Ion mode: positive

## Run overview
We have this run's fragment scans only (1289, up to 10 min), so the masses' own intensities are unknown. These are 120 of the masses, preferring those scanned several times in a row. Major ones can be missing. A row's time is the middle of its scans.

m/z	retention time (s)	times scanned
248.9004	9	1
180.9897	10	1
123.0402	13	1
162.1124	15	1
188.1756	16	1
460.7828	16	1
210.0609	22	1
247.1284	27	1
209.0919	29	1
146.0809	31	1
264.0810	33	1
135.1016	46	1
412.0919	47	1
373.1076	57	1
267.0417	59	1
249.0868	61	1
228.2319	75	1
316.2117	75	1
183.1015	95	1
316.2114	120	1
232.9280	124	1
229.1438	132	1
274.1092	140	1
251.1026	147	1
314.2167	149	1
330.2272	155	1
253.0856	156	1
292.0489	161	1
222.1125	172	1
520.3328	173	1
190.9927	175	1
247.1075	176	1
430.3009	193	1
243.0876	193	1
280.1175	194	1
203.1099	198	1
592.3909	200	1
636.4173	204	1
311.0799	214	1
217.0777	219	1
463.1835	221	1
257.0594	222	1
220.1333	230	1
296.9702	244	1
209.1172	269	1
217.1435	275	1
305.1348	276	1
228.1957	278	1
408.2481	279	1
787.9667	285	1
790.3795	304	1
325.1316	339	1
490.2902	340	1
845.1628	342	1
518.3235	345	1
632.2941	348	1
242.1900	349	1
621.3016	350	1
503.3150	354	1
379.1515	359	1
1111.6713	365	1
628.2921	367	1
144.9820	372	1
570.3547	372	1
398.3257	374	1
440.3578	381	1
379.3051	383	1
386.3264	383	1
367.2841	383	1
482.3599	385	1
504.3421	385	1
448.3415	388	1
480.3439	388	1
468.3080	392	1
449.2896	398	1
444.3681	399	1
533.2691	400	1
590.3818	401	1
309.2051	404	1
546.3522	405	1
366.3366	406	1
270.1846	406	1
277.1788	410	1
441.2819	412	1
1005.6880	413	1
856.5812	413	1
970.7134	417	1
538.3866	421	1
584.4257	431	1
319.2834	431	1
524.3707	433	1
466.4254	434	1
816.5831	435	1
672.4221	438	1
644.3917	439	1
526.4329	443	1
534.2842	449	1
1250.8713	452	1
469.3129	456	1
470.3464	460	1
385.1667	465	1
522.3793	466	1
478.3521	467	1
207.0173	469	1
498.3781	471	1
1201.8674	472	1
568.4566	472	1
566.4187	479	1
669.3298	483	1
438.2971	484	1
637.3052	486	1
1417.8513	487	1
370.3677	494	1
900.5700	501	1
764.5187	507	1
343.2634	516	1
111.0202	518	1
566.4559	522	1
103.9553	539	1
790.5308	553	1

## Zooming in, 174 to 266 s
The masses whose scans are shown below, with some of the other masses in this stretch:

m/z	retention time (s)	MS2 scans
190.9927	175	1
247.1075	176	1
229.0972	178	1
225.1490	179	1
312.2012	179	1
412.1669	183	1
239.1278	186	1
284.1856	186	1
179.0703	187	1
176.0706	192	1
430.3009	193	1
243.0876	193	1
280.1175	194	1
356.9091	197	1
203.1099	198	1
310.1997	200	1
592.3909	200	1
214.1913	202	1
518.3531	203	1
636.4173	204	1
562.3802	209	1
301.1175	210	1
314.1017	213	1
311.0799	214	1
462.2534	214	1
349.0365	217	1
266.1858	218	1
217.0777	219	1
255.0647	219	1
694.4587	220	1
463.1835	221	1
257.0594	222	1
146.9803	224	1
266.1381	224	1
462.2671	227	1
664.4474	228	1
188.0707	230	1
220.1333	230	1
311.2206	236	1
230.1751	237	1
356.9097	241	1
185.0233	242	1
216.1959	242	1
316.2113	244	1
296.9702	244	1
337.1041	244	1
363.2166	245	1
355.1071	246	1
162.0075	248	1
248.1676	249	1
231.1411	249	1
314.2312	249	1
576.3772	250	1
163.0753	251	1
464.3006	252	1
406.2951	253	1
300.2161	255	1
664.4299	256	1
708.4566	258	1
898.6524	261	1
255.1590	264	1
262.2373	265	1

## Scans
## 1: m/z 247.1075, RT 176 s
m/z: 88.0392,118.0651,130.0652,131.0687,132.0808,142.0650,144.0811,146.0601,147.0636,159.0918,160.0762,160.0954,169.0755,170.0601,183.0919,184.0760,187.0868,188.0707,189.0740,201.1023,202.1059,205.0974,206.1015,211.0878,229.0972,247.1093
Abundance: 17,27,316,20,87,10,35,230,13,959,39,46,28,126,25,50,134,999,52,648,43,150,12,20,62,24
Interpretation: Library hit: N-Acetyltryptophan; C13H14N2O3; [M+H]+; CC(=O)NC(Cc1c[nH]c2ccccc12)C(=O)O.
Peak formulas, by exact mass:
- 247.1093: C13H15N2O3+ (precursor)
- 229.0972: C13H13N2O2+ loss of H2O
- 205.0974: C11H13N2O2+ loss of C2H2O
- 201.1023: C12H13N2O+ loss of CH2O2
- 188.0707: C11H10NO2+ (piece *C(Cc1c[nH]c2ccccc12)C(=O)O)
- 187.0868: C11H11N2O+ loss of C2H4O2
- 184.0760: C12H10NO+ loss of CH5NO2
- 183.0919: C12H11N2+ loss of CH2O2 + H2O
- 170.0601: C11H8NO+ loss of C2H7NO2
- 169.0755: C11H9N2+ loss of C2H6O3
- 160.0762: C10H10NO+ loss of C3H5NO2
- 159.0918: C10H11N2+ tryptophan immonium
- 146.0601: C9H8NO+
- 144.0811: C10H10N+
- 142.0650: C10H8N+
- 132.0808: C9H10N+ (piece *Cc1c[nH]c2ccccc12)
- 130.0652: C9H8N+ indolylmethyl (quinolinium)
- 118.0651: C8H8N+ (piece *c1c[nH]c2ccccc12)
- 88.0392: C3H6NO2+

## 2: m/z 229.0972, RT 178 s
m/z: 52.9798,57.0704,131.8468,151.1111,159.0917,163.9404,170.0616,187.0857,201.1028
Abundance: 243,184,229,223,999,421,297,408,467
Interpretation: Elutes with scan 1, and the two masses fit one molecule, C13H14N2O3, as [M+H]+ there and [M+H-H2O]+ here. Tentatively N-Acetyltryptophan, CC(=O)NC(Cc1c[nH]c2ccccc12)C(=O)O (C13H14N2O3, [M+H-H2O]+). (p = 0.63).
Peak formulas, by exact mass:
- 201.1028: C12H13N2O+ loss of CO
- 187.0857: C11H11N2O+ loss of C2H2O
- 159.0917: C10H11N2+ loss of C3H2O2
Candidates for C13H14N2O3 [M+H-H2O]+, with the chance of each:
- N-Acetyltryptophan, CC(=O)NC(Cc1c[nH]c2ccccc12)C(=O)O: 63%
- none of these: 37%

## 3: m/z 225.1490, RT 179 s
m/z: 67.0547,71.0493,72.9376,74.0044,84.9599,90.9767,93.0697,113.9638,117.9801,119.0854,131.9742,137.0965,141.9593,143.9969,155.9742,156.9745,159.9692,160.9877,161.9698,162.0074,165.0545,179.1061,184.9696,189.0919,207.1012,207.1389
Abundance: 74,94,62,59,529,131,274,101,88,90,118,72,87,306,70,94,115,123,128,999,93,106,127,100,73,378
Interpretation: Ion formula C13H21O3+; adduct and structure open. A better scan would help confirm this. Much of the strong signal is not assigned to this ion.

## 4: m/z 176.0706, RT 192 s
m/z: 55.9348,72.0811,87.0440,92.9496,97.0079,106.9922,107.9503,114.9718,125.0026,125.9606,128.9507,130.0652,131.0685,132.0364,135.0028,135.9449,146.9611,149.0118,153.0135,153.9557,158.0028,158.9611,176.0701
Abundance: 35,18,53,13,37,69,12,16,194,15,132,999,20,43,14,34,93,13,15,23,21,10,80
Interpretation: [M+H]+ of C10H9NO2, probably Indole-3-acetic acid, O=C(O)Cc1c[nH]c2ccccc12. (p = 0.79).
Peak formulas, by exact mass:
- 176.0701: C10H10NO2+ (precursor)
- 130.0652: C9H8N+ indolylmethyl (quinolinium)
- 87.0440: C4H7O2+ loss of C6H3N
Candidates for C10H9NO2 [M+H]+, with the chance of each:
- Indole-3-acetic acid, O=C(O)Cc1c[nH]c2ccccc12: 79%
- none of these: 21%

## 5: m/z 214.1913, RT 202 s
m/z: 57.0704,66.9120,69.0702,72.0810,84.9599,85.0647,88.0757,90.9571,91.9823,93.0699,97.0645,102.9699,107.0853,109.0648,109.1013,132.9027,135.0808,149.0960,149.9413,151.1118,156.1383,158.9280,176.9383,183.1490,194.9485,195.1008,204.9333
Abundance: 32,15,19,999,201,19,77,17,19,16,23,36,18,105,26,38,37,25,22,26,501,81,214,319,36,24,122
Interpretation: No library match. Ranked ion formulas (unconfirmed): C11H24N3O+ 0.39. Precursor loses CH5N to 183.1490. Low-mass fragments fit 156.1383 C9H18NO+, 88.0757 C4H10NO+, 72.0810 C4H10N+.

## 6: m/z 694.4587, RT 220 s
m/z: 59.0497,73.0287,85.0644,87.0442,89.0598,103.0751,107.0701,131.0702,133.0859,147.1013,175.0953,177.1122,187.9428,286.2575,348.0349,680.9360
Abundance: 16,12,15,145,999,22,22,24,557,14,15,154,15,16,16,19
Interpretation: Likely formula C31H64O15 ([M+NH4]+, ion C31H68NO15+). (p = 0.85).
Peak formulas, by exact mass:
- 177.1122: C8H17O4+
- 133.0859: C6H13O3+
- 89.0598: C4H9O2+
- 87.0442: C4H7O2+

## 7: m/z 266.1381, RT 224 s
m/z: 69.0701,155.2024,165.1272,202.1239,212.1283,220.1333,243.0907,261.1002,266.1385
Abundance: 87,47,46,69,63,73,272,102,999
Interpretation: Best ion formula, uncertain: C14H20NO4+. A better scan would help confirm this.

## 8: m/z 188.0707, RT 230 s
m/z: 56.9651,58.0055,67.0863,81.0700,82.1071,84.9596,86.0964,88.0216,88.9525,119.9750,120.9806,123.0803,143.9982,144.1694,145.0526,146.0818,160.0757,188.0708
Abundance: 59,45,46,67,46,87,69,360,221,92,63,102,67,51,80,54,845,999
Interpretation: Best ion formula, uncertain: C11H10NO2+.

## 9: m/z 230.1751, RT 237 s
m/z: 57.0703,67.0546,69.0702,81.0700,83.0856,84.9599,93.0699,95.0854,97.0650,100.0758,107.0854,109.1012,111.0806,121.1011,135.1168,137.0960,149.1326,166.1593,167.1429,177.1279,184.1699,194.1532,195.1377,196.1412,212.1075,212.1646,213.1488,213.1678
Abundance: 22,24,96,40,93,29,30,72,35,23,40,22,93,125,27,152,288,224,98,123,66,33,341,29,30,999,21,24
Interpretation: Ion formula C12H24NO3+; adduct and structure open. (p = 1.00).
Peak formulas, by exact mass:
- 212.1646: C12H22NO2+ loss of H2O
- 195.1377: C12H19O2+ loss of H2O + NH3
- 184.1699: C11H22NO+ loss of CH2O2
- 177.1279: C12H17O+ loss of 2 H2O + NH3
- 167.1429: C11H19O+ loss of CH5NO2
- 166.1593: C11H20N+ loss of CH2O2 + H2O
- 149.1326: C11H17+
- 137.0960: C9H13O+
- 121.1011: C9H13+
- 111.0806: C7H11O+
- 95.0854: C7H11+
- 83.0856: C6H11+
- 81.0700: C6H9+
- 69.0702: C5H9+

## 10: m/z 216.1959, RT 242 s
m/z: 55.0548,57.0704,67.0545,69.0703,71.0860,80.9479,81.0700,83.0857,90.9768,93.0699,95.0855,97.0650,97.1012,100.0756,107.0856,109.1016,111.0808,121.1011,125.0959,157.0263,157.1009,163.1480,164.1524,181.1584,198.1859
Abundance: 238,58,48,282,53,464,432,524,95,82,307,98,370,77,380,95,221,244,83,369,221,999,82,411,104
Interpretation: Likely formula C12H22O2 ([M+NH4]+, ion C12H26NO2+). (p = 0.93).
Peak formulas, by exact mass:
- 198.1859: C12H24NO+ loss of H2O
- 181.1584: C12H21O+ loss of H2O + NH3
- 163.1480: C12H19+ loss of 2 H2O + NH3
- 121.1011: C9H13+
- 111.0808: C7H11O+
- 109.1016: C8H13+
- 107.0856: C8H11+
- 97.1012: C7H13+
- 97.0650: C6H9O+
- 95.0855: C7H11+
- 93.0699: C7H9+
- 83.0857: C6H11+
- 81.0700: C6H9+
- 71.0860: C5H11+
- 69.0703: C5H9+
- 67.0545: C5H7+
- 57.0704: C4H9+
- 55.0548: C4H7+

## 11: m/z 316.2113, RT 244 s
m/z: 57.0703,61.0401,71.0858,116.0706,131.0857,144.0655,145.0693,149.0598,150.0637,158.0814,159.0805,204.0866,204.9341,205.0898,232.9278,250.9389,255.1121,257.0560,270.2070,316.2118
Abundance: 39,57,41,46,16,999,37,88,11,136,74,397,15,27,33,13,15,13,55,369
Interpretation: Likely formula C16H29NO5 ([M+H]+, ion C16H30NO5+). (p = 0.98).
Peak formulas, by exact mass:
- 316.2118: C16H30NO5+ (precursor)
- 270.2070: C15H28NO3+ loss of CH2O2
- 204.0866: C8H14NO5+
- 159.0805: C11H11O+
- 158.0814: C7H12NO3+
- 149.0598: C9H9O2+
- 144.0655: C6H10NO3+
- 116.0706: C5H10NO2+
- 71.0858: C5H11+

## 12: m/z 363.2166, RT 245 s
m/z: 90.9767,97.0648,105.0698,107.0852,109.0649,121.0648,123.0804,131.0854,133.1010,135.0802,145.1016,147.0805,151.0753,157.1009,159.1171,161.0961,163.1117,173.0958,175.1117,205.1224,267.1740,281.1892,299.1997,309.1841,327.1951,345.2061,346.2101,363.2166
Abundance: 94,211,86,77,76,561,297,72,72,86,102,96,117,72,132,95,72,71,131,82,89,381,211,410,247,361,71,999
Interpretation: Likely formula C21H30O5 ([M+H]+, ion C21H31O5+). (p = 0.98).
Peak formulas, by exact mass:
- 363.2166: C21H31O5+ (precursor)
- 345.2061: C21H29O4+ loss of H2O
- 327.1951: C21H27O3+ loss of 2 H2O
- 309.1841: C21H25O2+ loss of 3 H2O
- 299.1997: C20H27O2+ loss of CH2O2 + H2O
- 281.1892: C20H25O+
- 267.1740: C19H23O+
- 205.1224: C13H17O2+
- 175.1117: C12H15O+
- 173.0958: C12H13O+
- 163.1117: C11H15O+
- 161.0961: C11H13O+
- 159.1171: C12H15+
- 157.1009: C12H13+
- 151.0753: C9H11O2+
- 147.0805: C10H11O+
- 145.1016: C11H13+
- 135.0802: C9H11O+
- 133.1010: C10H13+
- 131.0854: C10H11+
- 123.0804: C8H11O+
- 121.0648: C8H9O+
- 109.0649: C7H9O+
- 107.0852: C8H11+
- 105.0698: C8H9+
- 97.0648: C6H9O+
Candidates for C21H30O5 [M+H]+, with the chance of each:
- Hydrocortisone, CC12CCC(=O)C=C1CCC1C2C(O)CC2(C)C1CCC2(O)C(=O)CO: 13%
- 6-Hydroxycorticosterone, CC12CCC(=O)C=C1C(O)CC1C2C(O)CC2(C)C(C(=O)CO)CCC12: 7%
- CC12CCC(=O)C=C1CCC1C2C(O)CC2(C=O)C(C(O)CO)CCC12: 6%
- CC12CCC(=O)C=C1CCC1C2C(O)CC2(C)C(C(=O)C(O)O)CCC12: 5%
- none of these: 69%

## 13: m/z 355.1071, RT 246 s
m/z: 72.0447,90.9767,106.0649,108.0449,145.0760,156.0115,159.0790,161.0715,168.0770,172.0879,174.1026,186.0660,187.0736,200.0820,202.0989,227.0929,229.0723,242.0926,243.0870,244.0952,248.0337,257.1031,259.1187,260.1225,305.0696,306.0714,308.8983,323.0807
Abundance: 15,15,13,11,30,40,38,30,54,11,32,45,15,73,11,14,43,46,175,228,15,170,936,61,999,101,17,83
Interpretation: Likely formula C14H18N4O5S ([M+H]+, ion C14H19N4O5S+). (p = 0.97).
Peak formulas, by exact mass:
- 323.0807: C13H15N4O4S+ loss of CH4O
- 305.0696: C13H13N4O3S+
- 259.1187: C13H15N4O2+ loss of CH4O3S
- 257.1031: C13H13N4O2+
- 244.0952: C12H12N4O2+•
- 243.0870: C12H11N4O2+
- 242.0926: C13H12N3O2+
- 229.0723: C11H9N4O2+
- 200.0820: C11H10N3O+
- 186.0660: C10H8N3O+
- 168.0770: C7H10N3O2+
- 156.0115: C6H6NO2S+

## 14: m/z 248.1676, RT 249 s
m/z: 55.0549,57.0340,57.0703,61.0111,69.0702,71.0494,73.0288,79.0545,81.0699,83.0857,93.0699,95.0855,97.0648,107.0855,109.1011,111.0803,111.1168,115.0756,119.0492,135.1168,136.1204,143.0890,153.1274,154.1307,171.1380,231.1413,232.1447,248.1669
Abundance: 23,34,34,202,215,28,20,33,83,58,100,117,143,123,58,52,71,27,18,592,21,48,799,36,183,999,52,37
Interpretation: Ion formula C12H26NO2S+; adduct and structure open. (p = 0.98).
Peak formulas, by exact mass:
- 248.1669: C12H26NO2S+ (precursor)
- 231.1413: C12H23O2S+ loss of NH3
- 171.1380: C10H19O2+ loss of C2H7NS
- 153.1274: C10H17O+
- 143.0890: C8H15S+
- 135.1168: C10H15+
- 111.1168: C8H15+
- 111.0803: C7H11O+
- 109.1011: C8H13+
- 107.0855: C8H11+
- 97.0648: C6H9O+
- 95.0855: C7H11+
- 93.0699: C7H9+
- 83.0857: C6H11+
- 81.0699: C6H9+
- 69.0702: C5H9+
- 61.0111: C2H5S+

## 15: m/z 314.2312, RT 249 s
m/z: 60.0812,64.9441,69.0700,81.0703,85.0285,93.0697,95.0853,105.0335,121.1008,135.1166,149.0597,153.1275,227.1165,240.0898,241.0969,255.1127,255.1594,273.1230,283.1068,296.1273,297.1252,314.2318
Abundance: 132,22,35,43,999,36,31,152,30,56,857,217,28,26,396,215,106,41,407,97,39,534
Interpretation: Lipid: CAR 10:1 (C17H31NO4, [M+H]+).
Peak formulas, by exact mass:
- 314.2318: C17H32NO4+ (precursor)
- 255.1594: C14H23O4+ loss of C3H9N
- 153.1275: C10H17O+
- 149.0597: C9H9O2+
- 135.1166: C10H15+
- 105.0335: C7H5O+
- 85.0285: C4H5O2+
- 81.0703: C6H9+
- 60.0812: C3H10N+

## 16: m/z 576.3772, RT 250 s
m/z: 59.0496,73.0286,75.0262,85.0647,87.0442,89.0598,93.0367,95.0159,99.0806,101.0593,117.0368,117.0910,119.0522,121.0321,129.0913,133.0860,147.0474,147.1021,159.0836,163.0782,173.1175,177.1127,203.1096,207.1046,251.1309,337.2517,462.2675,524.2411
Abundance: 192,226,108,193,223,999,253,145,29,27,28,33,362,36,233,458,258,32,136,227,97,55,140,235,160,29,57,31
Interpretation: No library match. Formula: undetermined. Low-mass fragments fit 173.1175 C9H17O3+, 133.0860 C6H13O3+, 129.0913 C7H13O2+, 89.0598 C4H9O2+, 87.0442 C4H7O2+, 85.0647 C5H9O+, 73.0286 C3H5O2+, 59.0496 C3H7O+. Commonly read as 133.0860 (polyethylene glycol unit), 89.0598 (polyethylene glycol unit), though other structures fit.

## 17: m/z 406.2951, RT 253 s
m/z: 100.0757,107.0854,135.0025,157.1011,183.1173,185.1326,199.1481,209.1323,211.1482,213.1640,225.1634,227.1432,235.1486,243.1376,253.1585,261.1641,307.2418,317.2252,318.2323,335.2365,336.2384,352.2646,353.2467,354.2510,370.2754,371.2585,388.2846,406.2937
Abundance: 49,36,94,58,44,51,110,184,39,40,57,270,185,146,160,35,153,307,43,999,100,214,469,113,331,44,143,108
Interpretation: Ion formula C24H40NO4+; adduct and structure open. (p = 0.99).
Peak formulas, by exact mass:
- 406.2937: C24H40NO4+ (precursor)
- 388.2846: C24H38NO3+ loss of H2O
- 371.2585: C24H35O3+ loss of H2O + NH3
- 370.2754: C24H36NO2+ loss of 2 H2O
- 353.2467: C24H33O2+ loss of 2 H2O + NH3
- 352.2646: C24H34NO+ loss of 3 H2O
- 335.2365: C24H31O+
- 317.2252: C24H29+
- 307.2418: C23H31+
- 209.1323: C16H17+
- 199.1481: C15H19+
- 185.1326: C14H17+
- 183.1173: C14H15+
- 157.1011: C12H13+
- 100.0757: C5H10NO+

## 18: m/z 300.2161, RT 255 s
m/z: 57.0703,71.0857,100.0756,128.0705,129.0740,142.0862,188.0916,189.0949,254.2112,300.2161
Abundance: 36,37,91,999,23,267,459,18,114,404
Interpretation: Likely formula C16H29NO4 ([M+H]+, ion C16H30NO4+). (p = 0.99). Likely class: Carboxylic acids and derivatives.
Peak formulas, by exact mass:
- 300.2161: C16H30NO4+ (precursor)
- 254.2112: C15H28NO2+ loss of CH2O2
- 188.0916: C8H14NO4+
- 142.0862: C7H12NO2+
- 128.0705: C6H10NO2+
- 100.0756: C5H10NO+
Candidates for C16H29NO4 [M+H]+, with the chance of each:
- 4-(2-ethylhexoxy)-4-oxo-2-pyrrolidin-1-ylbutanoic acid, CCCCC(CC)COC(=O)CC(C(=O)O)N1CCCC1: 22%
- CCCCC(CC)COC(=O)CCN1CCCC1C(=O)O (in silico): 8%
- none of these: 70%

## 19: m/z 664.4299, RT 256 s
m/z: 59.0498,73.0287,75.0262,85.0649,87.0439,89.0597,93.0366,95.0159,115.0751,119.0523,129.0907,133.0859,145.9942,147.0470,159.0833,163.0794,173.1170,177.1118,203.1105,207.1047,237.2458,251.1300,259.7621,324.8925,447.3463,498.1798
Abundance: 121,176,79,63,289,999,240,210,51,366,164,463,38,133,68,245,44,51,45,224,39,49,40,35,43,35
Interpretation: Best ion formula, uncertain: C30H66NO12S+. The call may need more than this one scan. (p = 0.51).
Peak formulas, by exact mass:
- 207.1047: C9H19O3S+
- 203.1105: C10H19O2S+
- 177.1118: C8H17O4+
- 173.1170: C9H17O3+
- 163.0794: C7H15O2S+
- 159.0833: C8H15OS+
- 147.0470: C6H11O2S+
- 133.0859: C6H13O3+
- 129.0907: C7H13O2+
- 119.0523: C5H11OS+
- 115.0751: C6H11O2+
- 95.0159: C2H7O2S+
- 93.0366: C3H9OS+
- 89.0597: C4H9O2+
- 87.0439: C4H7O2+
- 85.0649: C5H9O+
- 75.0262: C3H7S+
- 73.0287: C3H5O2+
- 59.0498: C3H7O+
Candidates for C30H62O12S [M+NH4]+, with the chance of each:
- CCCCCCCCCCCCCCOCCOCCOCCOCCOCCOCCOCCOCCOS(=O)(=O)O: 30%
- none of these: 70%

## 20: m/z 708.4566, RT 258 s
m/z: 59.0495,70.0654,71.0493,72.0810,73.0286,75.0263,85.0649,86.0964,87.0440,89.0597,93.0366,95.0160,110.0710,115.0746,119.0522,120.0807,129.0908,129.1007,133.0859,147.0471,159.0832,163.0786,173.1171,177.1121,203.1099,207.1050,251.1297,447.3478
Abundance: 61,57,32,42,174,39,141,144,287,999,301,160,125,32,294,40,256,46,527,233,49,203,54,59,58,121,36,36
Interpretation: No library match. Formula: undetermined. Low-mass fragments fit 173.1171 C9H17O3+, 133.0859 C6H13O3+, 129.0908 C7H13O2+, 110.0710 C5H8N3+, 89.0597 C4H9O2+, 87.0440 C4H7O2+, 86.0964 C5H12N+, 85.0649 C5H9O+, 73.0286 C3H5O2+, 70.0654 C4H8N+, 59.0495 C3H7O+. Commonly read as 133.0859 (polyethylene glycol unit), 89.0597 (polyethylene glycol unit), though other structures fit.

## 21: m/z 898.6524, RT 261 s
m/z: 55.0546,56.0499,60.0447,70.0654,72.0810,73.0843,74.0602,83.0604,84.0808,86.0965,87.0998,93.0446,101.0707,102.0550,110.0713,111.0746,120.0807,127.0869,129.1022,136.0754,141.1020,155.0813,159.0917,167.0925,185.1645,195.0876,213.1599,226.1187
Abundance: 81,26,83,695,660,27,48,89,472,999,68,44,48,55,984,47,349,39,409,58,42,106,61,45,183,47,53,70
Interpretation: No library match. Formula: undetermined. Low-mass fragments fit 159.0917 C10H11N2+, 155.0813 C7H11N2O2+, 129.1022 C6H13N2O+, 120.0807 C8H10N+, 110.0713 C5H8N3+, 102.0550 C4H8NO2+, 86.0965 C5H12N+, 84.0808 C5H10N+, 83.0604 C4H7N2+, 72.0810 C4H10N+, 70.0654 C4H8N+, 60.0447 C2H6NO+, 55.0546 C4H7+. Commonly read as 120.0807 (phenylalanine immonium), 110.0713 (histidine immonium), 86.0965 (leucine or isoleucine immonium), though other structures fit.

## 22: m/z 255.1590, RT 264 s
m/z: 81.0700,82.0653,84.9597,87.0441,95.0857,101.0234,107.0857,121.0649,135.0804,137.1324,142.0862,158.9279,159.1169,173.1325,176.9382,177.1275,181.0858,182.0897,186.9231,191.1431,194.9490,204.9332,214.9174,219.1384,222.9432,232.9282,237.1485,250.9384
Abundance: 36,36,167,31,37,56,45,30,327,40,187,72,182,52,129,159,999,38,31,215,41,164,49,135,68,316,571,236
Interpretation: Likely formula C14H22O4 ([M+H]+, ion C14H23O4+). (p = 0.97).
Peak formulas, by exact mass:
- 237.1485: C14H21O3+ loss of H2O
- 219.1384: C14H19O2+ loss of 2 H2O
- 191.1431: C13H19O+ loss of CH2O2 + H2O
- 181.0858: C10H13O3+ loss of C4H10O
- 177.1275: C12H17O+ loss of C2H6O3
- 173.1325: C13H17+
- 159.1169: C12H15+
- 135.0804: C9H11O+
- 107.0857: C8H11+
- 101.0234: C4H5O3+

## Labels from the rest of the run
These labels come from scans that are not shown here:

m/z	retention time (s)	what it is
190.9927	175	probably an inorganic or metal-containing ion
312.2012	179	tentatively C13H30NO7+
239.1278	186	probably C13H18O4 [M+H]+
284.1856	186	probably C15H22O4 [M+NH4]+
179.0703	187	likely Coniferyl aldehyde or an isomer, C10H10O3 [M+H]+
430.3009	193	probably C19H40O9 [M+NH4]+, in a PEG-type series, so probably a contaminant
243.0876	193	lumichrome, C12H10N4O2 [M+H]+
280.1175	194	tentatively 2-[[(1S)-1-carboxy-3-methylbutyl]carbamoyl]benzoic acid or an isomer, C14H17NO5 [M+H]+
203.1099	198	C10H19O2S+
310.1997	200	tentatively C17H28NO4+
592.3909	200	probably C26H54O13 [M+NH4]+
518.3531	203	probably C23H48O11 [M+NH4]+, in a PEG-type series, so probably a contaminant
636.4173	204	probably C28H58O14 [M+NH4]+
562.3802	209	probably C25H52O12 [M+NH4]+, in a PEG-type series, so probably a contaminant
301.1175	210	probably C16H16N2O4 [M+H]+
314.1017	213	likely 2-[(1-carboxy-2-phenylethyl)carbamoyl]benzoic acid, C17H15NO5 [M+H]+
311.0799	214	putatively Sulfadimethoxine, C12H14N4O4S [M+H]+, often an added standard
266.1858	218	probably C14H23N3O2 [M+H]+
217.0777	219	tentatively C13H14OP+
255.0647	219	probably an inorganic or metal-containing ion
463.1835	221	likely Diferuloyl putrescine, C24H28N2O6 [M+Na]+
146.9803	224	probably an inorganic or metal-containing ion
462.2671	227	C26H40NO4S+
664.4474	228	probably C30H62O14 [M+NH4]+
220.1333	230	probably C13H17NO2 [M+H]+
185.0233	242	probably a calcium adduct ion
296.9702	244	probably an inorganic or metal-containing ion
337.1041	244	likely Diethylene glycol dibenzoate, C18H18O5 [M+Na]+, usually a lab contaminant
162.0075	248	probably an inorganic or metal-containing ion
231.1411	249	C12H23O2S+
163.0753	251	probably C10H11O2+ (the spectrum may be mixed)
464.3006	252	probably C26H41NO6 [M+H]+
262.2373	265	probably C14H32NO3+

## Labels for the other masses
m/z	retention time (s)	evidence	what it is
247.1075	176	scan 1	putatively N-Acetyltryptophan, C13H14N2O3 [M+H]+
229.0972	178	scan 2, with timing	probably [M+H-H2O]+ of the molecule that gives 247.1075 (putatively N-Acetyltryptophan)
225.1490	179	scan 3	probably C13H21O3+ (the spectrum may be mixed)
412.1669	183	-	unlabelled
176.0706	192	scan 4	likely Indole-3-acetic acid, C10H9NO2 [M+H]+
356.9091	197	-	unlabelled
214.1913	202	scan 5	unlabelled
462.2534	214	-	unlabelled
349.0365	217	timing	probably [M+K]+ of the molecule that gives 311.0799 (putatively Sulfadimethoxine), often an added standard
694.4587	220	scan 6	probably C31H64O15 [M+NH4]+, in a PEG-type series, so probably a contaminant
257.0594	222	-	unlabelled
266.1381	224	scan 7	tentatively C14H20NO4+
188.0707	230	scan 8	tentatively C11H10NO2+
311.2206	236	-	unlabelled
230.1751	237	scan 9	C12H24NO3+
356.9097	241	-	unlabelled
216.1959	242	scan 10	probably C12H22O2 [M+NH4]+
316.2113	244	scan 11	probably C16H29NO5 [M+H]+
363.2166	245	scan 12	probably C21H30O5 [M+H]+
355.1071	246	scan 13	probably C14H18N4O5S [M+H]+
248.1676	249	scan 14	C12H26NO2S+
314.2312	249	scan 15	CAR 10:1, C17H31NO4 [M+H]+
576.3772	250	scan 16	unlabelled
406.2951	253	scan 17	C24H40NO4+
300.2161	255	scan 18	probably C16H29NO4 [M+H]+
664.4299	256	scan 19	tentatively C30H66NO12S+
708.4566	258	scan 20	unlabelled
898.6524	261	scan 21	unlabelled
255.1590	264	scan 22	probably C14H22O4 [M+H]+

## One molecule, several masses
- At 176 s, 2 masses probably come from one molecule, putatively N-Acetyltryptophan (C13H14N2O3): 247.1075 [M+H]+ and 229.0972 [M+H-H2O]+.
- At 214 s, 2 masses probably come from one molecule, putatively Sulfadimethoxine (C12H14N4O4S), often an added standard: 311.0799 [M+H]+ and 349.0365 [M+K]+.